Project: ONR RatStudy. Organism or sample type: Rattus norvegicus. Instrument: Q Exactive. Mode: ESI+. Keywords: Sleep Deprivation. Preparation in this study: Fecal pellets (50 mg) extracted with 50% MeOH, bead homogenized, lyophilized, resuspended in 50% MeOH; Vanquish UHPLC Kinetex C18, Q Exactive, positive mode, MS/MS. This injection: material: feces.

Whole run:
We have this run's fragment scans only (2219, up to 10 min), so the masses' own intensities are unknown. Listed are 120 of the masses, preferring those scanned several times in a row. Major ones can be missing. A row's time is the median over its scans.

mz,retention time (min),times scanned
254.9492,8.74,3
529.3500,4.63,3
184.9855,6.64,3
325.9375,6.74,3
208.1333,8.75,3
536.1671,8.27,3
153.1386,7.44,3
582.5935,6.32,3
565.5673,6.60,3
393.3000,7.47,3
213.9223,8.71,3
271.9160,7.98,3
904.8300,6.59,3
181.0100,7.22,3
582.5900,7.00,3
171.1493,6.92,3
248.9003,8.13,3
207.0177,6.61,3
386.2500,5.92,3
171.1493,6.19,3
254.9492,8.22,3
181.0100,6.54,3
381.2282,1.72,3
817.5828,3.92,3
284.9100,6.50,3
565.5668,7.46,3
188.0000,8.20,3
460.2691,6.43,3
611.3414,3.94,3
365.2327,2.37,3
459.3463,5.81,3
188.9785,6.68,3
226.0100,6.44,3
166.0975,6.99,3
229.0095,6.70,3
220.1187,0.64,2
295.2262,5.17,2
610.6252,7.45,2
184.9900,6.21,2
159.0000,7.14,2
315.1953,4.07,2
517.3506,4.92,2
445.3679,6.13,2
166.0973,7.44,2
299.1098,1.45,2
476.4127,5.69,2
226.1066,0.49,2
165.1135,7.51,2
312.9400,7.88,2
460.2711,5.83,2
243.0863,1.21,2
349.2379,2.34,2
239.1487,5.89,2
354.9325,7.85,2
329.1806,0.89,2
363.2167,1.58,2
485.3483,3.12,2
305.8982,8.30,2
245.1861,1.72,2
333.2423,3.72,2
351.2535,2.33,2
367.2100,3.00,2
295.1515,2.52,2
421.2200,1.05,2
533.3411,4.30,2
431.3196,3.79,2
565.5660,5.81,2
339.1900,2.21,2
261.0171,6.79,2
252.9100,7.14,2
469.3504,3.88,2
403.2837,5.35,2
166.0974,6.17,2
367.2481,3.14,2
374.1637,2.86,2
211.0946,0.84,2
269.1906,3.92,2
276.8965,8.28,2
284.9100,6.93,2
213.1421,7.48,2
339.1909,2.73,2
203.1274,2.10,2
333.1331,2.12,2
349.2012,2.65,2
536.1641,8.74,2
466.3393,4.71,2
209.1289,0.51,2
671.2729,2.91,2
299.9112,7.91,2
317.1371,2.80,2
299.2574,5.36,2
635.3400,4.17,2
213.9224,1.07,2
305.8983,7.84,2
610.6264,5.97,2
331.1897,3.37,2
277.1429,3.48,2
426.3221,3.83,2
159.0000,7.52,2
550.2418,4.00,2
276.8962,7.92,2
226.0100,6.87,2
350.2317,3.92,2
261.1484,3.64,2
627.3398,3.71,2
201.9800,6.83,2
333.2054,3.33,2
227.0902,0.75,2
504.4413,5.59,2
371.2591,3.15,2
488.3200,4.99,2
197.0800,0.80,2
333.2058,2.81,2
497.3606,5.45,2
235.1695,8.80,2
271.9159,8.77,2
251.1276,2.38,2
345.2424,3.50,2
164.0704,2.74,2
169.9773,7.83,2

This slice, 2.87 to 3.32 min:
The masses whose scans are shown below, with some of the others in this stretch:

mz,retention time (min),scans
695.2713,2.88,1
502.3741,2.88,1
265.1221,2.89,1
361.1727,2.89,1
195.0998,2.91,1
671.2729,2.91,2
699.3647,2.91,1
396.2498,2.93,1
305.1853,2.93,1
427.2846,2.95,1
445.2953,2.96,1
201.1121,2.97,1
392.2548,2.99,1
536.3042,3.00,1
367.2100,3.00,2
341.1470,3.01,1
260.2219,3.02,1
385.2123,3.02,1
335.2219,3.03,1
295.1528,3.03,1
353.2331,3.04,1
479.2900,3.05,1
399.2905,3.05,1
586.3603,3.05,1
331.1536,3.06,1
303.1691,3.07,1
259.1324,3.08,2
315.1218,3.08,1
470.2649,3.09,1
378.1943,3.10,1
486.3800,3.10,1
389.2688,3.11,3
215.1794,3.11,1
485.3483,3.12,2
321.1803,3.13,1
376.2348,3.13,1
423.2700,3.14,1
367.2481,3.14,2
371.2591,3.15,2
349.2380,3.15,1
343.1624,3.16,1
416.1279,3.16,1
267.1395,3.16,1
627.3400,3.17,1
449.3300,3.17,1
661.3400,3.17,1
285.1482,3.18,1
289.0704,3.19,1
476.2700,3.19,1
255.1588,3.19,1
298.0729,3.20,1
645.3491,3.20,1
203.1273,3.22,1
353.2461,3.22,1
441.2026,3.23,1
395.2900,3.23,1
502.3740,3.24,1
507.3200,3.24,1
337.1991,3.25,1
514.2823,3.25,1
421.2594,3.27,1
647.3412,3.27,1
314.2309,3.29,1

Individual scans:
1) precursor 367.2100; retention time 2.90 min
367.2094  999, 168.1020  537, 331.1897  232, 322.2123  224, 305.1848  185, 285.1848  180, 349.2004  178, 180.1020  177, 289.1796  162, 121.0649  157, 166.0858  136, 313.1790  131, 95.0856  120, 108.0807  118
Likely formula C20H30O6 ([M+H]+, ion C20H31O6+). A better scan would help confirm this. Estimated probability 0.73.
Peak assignments: 95.0856 C7H11+; 121.0649 C8H9O+; 285.1848 C19H25O2+; 289.1796 C18H25O3+ loss of C2H6O3; 313.1790 C20H25O3+ loss of 3 H2O; 322.2123 C19H30O4+•; 331.1897 C20H27O4+ loss of 2 H2O; 349.2004 C20H29O5+ loss of H2O; 367.2094 precursor

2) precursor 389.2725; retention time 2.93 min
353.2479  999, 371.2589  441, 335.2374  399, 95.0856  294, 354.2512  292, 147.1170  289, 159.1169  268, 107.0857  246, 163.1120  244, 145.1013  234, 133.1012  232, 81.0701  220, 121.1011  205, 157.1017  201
By mass alone: 159.1169 C12H15+, 157.1017 C12H13+, 147.1170 C11H15+, 145.1013 C11H13+, 133.1012 C10H13+, 107.0857 C8H11+, 95.0856 C7H11+, 81.0701 C6H9+.

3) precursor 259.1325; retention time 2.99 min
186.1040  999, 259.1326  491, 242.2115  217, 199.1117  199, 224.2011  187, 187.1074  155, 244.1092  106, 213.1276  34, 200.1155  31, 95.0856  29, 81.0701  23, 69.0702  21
Likely formula C16H18O3 ([M+H]+, ion C16H19O3+). Estimated probability 0.76.
Peak assignments: 186.1040 C13H14O+•; 199.1117 C14H15O+ loss of C2H4O2; 244.1092 C15H16O3+•; 259.1326 precursor

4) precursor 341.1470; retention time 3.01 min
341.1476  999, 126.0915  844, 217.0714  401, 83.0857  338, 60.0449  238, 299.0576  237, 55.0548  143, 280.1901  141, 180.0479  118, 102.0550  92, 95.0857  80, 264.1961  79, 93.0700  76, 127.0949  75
Likely formula C17H22N2O4 ([M+Na]+, ion C17H22N2NaO4+). Another ion of the same compound would help confirm this. Estimated probability 0.88.
Peak assignments: 55.0548 C4H7+; 60.0449 C2H6NO+; 83.0857 C6H11+; 93.0700 C7H9+; 95.0857 C7H11+; 102.0550 C4H8NO2+; 126.0915 C7H12NO+; 217.0714 C10H12NNaO3+•; 341.1476 precursor

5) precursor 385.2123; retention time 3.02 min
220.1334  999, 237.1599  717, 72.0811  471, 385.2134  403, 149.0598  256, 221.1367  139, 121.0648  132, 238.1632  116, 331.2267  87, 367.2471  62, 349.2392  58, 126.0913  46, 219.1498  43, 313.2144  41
Composition C22H29N2O4+; not identified further. Estimated probability 0.98.
Peak assignments: 72.0811 C4H10N+; 121.0648 C8H9O+; 126.0913 C7H12NO+; 149.0598 C9H9O2+; 219.1498 C13H19N2O+; 220.1334 C13H18NO2+; 237.1599 C13H21N2O2+; 385.2134 precursor

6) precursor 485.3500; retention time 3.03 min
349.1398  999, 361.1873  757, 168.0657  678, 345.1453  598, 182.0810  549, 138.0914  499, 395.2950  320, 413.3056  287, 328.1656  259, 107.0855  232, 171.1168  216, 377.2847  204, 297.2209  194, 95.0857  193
By mass alone: 171.1168 C13H15+, 107.0855 C8H11+, 95.0857 C7H11+.

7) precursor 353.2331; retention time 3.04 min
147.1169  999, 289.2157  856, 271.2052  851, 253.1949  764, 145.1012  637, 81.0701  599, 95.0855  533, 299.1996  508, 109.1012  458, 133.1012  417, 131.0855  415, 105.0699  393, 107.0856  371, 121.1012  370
Likely formula C20H32O5 ([M+H]+, ion C20H33O5+). Estimated probability 0.97.
Peak assignments: 81.0701 C6H9+; 95.0855 C7H11+; 105.0699 C8H9+; 107.0856 C8H11+; 109.1012 C8H13+; 131.0855 C10H11+; 133.1012 C10H13+; 145.1012 C11H13+; 147.1169 C11H15+; 253.1949 C19H25+; 271.2052 C19H27O+; 289.2157 C19H29O2+ loss of CH2O2 + H2O; 299.1996 C20H27O2+ loss of 3 H2O

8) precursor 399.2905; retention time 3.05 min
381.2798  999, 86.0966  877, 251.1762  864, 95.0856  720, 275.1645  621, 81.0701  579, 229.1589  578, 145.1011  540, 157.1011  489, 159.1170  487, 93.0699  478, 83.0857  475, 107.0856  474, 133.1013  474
Losses from the precursor: H2O to 381.2798. By mass alone: 159.1170 C12H15+, 157.1011 C12H13+, 145.1011 C11H13+, 133.1013 C10H13+, 107.0856 C8H11+, 95.0856 C7H11+, 93.0699 C7H9+, 86.0966 C5H12N+, 83.0857 C6H11+, 81.0701 C6H9+.

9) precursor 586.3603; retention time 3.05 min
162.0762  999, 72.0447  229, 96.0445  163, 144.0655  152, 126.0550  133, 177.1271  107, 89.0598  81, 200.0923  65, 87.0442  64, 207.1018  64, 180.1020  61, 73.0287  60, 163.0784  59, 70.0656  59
By mass alone: 144.0655 C6H10NO3+, 89.0598 C4H9O2+, 87.0442 C4H7O2+, 73.0287 C3H5O2+, 72.0447 C3H6NO+, 70.0656 C4H8N+. Ranked ion formulas (unconfirmed): C30H52NO10+, score 0.23.

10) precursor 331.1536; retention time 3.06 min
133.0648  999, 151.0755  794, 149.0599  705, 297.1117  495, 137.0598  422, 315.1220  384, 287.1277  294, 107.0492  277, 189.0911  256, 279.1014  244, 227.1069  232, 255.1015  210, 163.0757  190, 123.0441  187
Composition C19H23O5+; not identified further. Estimated probability 0.99.
Peak assignments: 107.0492 C7H7O+; 123.0441 C7H7O2+; 133.0648 C9H9O+; 137.0598 C8H9O2+; 149.0599 C9H9O2+; 151.0755 C9H11O2+; 163.0757 C10H11O2+; 189.0911 C12H13O2+; 227.1069 C15H15O2+; 255.1015 C16H15O3+ loss of C3H8O2; 279.1014 C18H15O3+; 287.1277 C17H19O4+ loss of C2H4O; 297.1117 C18H17O4+; 315.1220 C18H19O5+ loss of CH4

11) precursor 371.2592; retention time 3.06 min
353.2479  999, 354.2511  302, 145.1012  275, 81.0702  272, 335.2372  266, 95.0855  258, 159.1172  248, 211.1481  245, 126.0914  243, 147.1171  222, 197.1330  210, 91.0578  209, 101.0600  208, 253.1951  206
Likely formula C24H38O5 ([M+H-2H2O]+, ion C24H35O3+). A better scan would help confirm this. Estimated probability 0.79.
Peak assignments: 81.0702 C6H9+; 95.0855 C7H11+; 101.0600 C5H9O2+; 145.1012 C11H13+; 147.1171 C11H15+; 159.1172 C12H15+; 197.1330 C15H17+; 211.1481 C16H19+; 253.1951 C19H25+; 335.2372 C24H31O+ loss of 2 H2O; 353.2479 C24H33O2+ loss of H2O
Chance of each structure for C24H38O5 [M+H-2H2O]+: 3-Dehydrocholic acid, CC(CCC(=O)O)C1CCC2C3C(O)CC4CC(=O)CCC4(C)C3CC(O)C12C, p=0.11; CC(CCC(=O)O)C1CCC2C3C(O)C(=O)C4CC(O)CCC4(C)C3CCC12C, p=0.04; something else, p=0.85

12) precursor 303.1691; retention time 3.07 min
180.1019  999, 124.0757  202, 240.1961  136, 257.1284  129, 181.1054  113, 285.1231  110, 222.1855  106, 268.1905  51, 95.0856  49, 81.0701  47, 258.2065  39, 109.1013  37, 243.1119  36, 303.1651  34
Tentative composition C17H23N2O3+. A better scan would help confirm this. Estimated probability 0.50.
Peak assignments: 81.0701 C6H9+; 95.0856 C7H11+; 124.0757 C7H10NO+; 180.1019 C10H14NO2+; 257.1284 C15H17N2O2+ loss of C2H6O

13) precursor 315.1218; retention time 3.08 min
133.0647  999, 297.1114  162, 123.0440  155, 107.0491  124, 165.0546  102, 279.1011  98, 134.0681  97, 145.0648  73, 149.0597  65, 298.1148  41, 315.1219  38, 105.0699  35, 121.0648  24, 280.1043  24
Composition C18H19O5+; not identified further. Estimated probability 1.00.
Peak assignments: 107.0491 C7H7O+; 123.0440 C7H7O2+; 133.0647 C9H9O+; 145.0648 C10H9O+; 149.0597 C9H9O2+; 165.0546 C9H9O3+; 279.1011 C18H15O3+ loss of 2 H2O; 297.1114 C18H17O4+ loss of H2O; 315.1219 precursor

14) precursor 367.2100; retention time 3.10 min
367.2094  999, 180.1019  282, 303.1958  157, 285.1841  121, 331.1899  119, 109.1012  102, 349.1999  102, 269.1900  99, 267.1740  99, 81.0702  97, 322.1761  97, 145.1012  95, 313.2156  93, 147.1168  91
Tentative composition C20H31O6+. A better scan would help confirm this. Estimated probability 0.78.
Peak assignments: 81.0702 C6H9+; 109.1012 C8H13+; 145.1012 C11H13+; 147.1168 C11H15+; 267.1740 C19H23O+; 269.1900 C19H25O+; 285.1841 C19H25O2+; 303.1958 C19H27O3+ loss of CH2O2 + H2O; 322.1761 C18H26O5+•; 331.1899 C20H27O4+ loss of 2 H2O; 349.1999 C20H29O5+ loss of H2O; 367.2094 precursor

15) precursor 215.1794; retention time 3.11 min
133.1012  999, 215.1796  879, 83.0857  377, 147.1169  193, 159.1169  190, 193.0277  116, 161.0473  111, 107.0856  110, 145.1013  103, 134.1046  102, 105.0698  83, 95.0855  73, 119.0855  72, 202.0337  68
Composition C16H23+; not identified further. Estimated probability 1.00.
Peak assignments: 83.0857 C6H11+; 95.0855 C7H11+; 105.0698 C8H9+; 107.0856 C8H11+; 119.0855 C9H11+ loss of C7H12; 133.1012 C10H13+ loss of C6H10; 145.1013 C11H13+ loss of C5H10; 147.1169 C11H15+ loss of C5H8; 159.1169 C12H15+ loss of C4H8; 215.1796 precursor

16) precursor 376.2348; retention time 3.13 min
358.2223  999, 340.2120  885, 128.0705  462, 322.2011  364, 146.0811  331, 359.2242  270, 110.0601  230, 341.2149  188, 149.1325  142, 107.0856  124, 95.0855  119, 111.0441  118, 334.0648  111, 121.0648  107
Likely formula C18H33NO7 ([M+H]+, ion C18H34NO7+). Estimated probability 0.95.
Peak assignments: 95.0855 C7H11+; 107.0856 C8H11+; 110.0601 C6H8NO+; 111.0441 C6H7O2+; 121.0648 C8H9O+; 128.0705 C6H10NO2+; 146.0811 C6H12NO3+; 149.1325 C11H17+; 322.2011 C18H28NO4+ loss of 3 H2O; 340.2120 C18H30NO5+ loss of 2 H2O; 358.2223 C18H32NO6+ loss of H2O

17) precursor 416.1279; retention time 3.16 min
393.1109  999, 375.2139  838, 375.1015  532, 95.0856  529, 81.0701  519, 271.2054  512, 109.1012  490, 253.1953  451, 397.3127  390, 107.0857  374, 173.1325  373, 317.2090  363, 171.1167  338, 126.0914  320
By mass alone: 173.1325 C13H17+, 171.1167 C13H15+, 109.1012 C8H13+, 107.0857 C8H11+, 95.0856 C7H11+, 81.0701 C6H9+.

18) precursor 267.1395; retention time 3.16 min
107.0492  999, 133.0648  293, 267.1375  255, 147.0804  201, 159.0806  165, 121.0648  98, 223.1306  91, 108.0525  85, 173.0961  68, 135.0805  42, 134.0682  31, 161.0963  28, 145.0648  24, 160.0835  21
Likely formula C18H18O2 ([M+H]+, ion C18H19O2+). Estimated probability 0.78.
Peak assignments: 107.0492 C7H7O+; 121.0648 C8H9O+; 133.0648 C9H9O+; 135.0805 C9H11O+; 147.0804 C10H11O+; 159.0806 C11H11O+; 173.0961 C12H13O+ loss of C6H6O; 267.1375 precursor
Chance of each structure for C18H18O2 [M+H]+: 4b,5,6,10b,11,12-hexahydrochrysene-2,8-diol, Oc1ccc2c(c1)CCC1c3ccc(O)cc3CCC21, p=0.08; Oc1ccc2c(c1)CCC1(C2)Cc2ccc(O)cc2C1, p=0.05; Oc1ccc2c(c1)CC1(CC2)Cc2ccc(O)cc2C1, p=0.04; something else, p=0.83

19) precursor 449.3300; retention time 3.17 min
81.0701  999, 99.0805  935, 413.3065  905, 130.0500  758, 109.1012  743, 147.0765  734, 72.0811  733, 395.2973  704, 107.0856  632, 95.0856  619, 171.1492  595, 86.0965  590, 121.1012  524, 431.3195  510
Losses from the precursor: H2O to 431.3195, 3 H2O to 395.2973. By mass alone: 130.0500 C5H8NO3+, 109.1012 C8H13+, 107.0856 C8H11+, 95.0856 C7H11+, 86.0965 C5H12N+, 81.0701 C6H9+, 72.0811 C4H10N+.

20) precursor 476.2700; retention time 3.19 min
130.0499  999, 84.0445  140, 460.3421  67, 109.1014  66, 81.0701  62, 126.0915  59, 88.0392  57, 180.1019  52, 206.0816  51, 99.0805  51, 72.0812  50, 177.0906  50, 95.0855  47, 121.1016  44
By mass alone: 130.0499 C5H8NO3+, 109.1014 C8H13+, 88.0392 C3H6NO2+, 84.0445 C4H6NO+, 81.0701 C6H9+.

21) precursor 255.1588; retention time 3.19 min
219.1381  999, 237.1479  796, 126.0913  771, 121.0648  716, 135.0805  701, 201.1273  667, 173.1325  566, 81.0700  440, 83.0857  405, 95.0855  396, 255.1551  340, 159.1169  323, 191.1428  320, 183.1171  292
Likely formula C14H22O4 ([M+H]+, ion C14H23O4+). Estimated probability 0.85.
Peak assignments: 81.0700 C6H9+; 83.0857 C6H11+; 95.0855 C7H11+; 121.0648 C8H9O+; 135.0805 C9H11O+; 159.1169 C12H15+; 173.1325 C13H17+; 183.1171 C14H15+; 191.1428 C13H19O+ loss of CH2O2 + H2O; 201.1273 C14H17O+ loss of 3 H2O; 219.1381 C14H19O2+ loss of 2 H2O; 237.1479 C14H21O3+ loss of H2O

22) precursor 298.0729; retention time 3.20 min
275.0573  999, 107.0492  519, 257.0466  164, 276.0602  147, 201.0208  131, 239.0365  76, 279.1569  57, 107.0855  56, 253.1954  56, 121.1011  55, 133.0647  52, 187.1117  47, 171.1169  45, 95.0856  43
By mass alone: 107.0855 C8H11+.

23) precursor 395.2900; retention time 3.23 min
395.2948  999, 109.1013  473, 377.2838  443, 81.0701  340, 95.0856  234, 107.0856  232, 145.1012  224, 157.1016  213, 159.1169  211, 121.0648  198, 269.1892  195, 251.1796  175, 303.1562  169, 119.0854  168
By mass alone: 159.1169 C12H15+, 157.1016 C12H13+, 145.1012 C11H13+, 119.0854 C9H11+, 109.1013 C8H13+, 107.0856 C8H11+, 95.0856 C7H11+, 81.0701 C6H9+.

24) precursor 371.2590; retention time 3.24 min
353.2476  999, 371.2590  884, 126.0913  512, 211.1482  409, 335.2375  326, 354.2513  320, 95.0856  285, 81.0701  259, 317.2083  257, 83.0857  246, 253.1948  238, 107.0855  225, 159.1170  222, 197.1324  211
Likely formula C24H38O5 ([M+H-2H2O]+, ion C24H35O3+). Estimated probability 0.82.
Peak assignments: 81.0701 C6H9+; 83.0857 C6H11+; 95.0856 C7H11+; 107.0855 C8H11+; 159.1170 C12H15+; 197.1324 C15H17+; 211.1482 C16H19+; 253.1948 C19H25+; 335.2375 C24H31O+ loss of 2 H2O; 353.2476 C24H33O2+ loss of H2O; 371.2590 precursor

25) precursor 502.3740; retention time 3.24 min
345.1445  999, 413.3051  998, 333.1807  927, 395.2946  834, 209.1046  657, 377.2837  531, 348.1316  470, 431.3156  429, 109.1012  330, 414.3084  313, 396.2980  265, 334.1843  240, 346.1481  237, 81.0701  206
Composition C27H52NO7+; not identified further. Estimated probability 0.95.
Peak assignments: 81.0701 C6H9+; 109.1012 C8H13+; 209.1046 C11H15NO3+•; 413.3051 C27H41O3+; 431.3156 C27H43O4+

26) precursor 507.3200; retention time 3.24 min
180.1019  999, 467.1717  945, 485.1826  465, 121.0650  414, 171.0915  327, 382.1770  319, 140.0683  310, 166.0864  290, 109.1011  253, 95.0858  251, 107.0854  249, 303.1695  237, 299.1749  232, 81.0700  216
By mass alone: 171.0915 C11H11N2+, 109.1011 C8H13+, 107.0854 C8H11+, 95.0858 C7H11+, 81.0700 C6H9+.

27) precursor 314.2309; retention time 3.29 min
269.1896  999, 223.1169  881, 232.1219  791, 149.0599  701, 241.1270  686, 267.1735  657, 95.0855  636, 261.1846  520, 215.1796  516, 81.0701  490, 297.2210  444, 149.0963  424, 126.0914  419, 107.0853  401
Tentative composition C17H32NO4+. A better scan would help confirm this. Estimated probability 0.52.
Peak assignments: 81.0701 C6H9+; 95.0855 C7H11+; 107.0853 C8H11+; 149.0599 C9H9O2+; 149.0963 C10H13O+; 215.1796 C16H23+; 261.1846 C17H25O2+ loss of 2 H2O + NH3

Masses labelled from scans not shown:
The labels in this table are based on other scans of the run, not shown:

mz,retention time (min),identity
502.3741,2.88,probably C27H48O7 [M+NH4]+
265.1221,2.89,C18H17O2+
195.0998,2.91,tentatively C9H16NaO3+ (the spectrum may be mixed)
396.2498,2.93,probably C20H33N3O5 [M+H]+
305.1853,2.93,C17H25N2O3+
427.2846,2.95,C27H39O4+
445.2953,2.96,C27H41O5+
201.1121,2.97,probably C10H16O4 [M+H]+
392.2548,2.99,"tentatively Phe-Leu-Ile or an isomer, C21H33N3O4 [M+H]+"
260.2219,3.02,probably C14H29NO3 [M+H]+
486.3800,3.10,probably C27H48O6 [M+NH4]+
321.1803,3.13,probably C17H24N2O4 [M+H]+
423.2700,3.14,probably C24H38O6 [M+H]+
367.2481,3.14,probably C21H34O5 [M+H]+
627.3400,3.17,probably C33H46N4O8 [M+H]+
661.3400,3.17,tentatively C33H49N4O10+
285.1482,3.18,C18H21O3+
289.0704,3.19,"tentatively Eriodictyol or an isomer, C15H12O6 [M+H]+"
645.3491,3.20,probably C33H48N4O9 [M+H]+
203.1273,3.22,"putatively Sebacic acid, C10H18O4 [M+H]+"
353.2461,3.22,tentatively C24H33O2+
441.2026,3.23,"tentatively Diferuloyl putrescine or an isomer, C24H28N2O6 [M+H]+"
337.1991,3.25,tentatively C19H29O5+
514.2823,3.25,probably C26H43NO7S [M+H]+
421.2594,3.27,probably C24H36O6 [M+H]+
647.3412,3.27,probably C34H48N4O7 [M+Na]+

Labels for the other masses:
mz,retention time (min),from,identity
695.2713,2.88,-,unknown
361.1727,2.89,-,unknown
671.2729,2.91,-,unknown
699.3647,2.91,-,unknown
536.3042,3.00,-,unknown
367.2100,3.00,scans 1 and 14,probably C20H30O6 [M+H]+
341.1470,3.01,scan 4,probably C17H22N2O4 [M+Na]+
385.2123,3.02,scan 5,C22H29N2O4+
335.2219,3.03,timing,probably [M+H-H2O]+ of the molecule that gives 353.2331 (C20H32O5)
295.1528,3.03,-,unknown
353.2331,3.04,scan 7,probably C20H32O5 [M+H]+
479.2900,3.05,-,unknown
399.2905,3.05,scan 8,unknown
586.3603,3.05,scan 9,unknown
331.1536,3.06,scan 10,C19H23O5+
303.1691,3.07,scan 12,tentatively C17H23N2O3+
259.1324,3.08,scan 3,probably C16H18O3 [M+H]+
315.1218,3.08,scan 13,C18H19O5+
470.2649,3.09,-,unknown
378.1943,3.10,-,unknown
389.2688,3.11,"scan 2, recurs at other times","unknown (perhaps background, or a peak's tail)"
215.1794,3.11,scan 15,C16H23+
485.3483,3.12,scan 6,unknown
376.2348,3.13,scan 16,probably C18H33NO7 [M+H]+
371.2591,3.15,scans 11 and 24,probably C24H38O5 [M+H-2H2O]+
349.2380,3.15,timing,probably [M+H-H2O]+ of the molecule that gives 367.2481 (C21H34O5)
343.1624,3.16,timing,probably [M+Na]+ of the molecule that gives 321.1803 (C17H24N2O4)
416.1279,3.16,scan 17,unknown
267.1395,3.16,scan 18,probably C18H18O2 [M+H]+
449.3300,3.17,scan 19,unknown
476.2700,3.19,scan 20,unknown
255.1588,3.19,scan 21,probably C14H22O4 [M+H]+
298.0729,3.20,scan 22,unknown
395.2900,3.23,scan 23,unknown
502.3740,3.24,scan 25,C27H52NO7+
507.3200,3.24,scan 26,unknown
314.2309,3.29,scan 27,tentatively C17H32NO4+

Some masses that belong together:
- At 3.04 min, 2 masses probably come from one molecule, C20H32O5: 353.2331 [M+H]+ and 335.2219 [M+H-H2O]+.
- At 3.13 min, 2 masses probably come from one molecule, C17H24N2O4: 321.1803 [M+H]+ and 343.1624 [M+Na]+.
- At 3.14 min, 2 masses probably come from one molecule, C21H34O5: 367.2481 [M+H]+ and 349.2380 [M+H-H2O]+.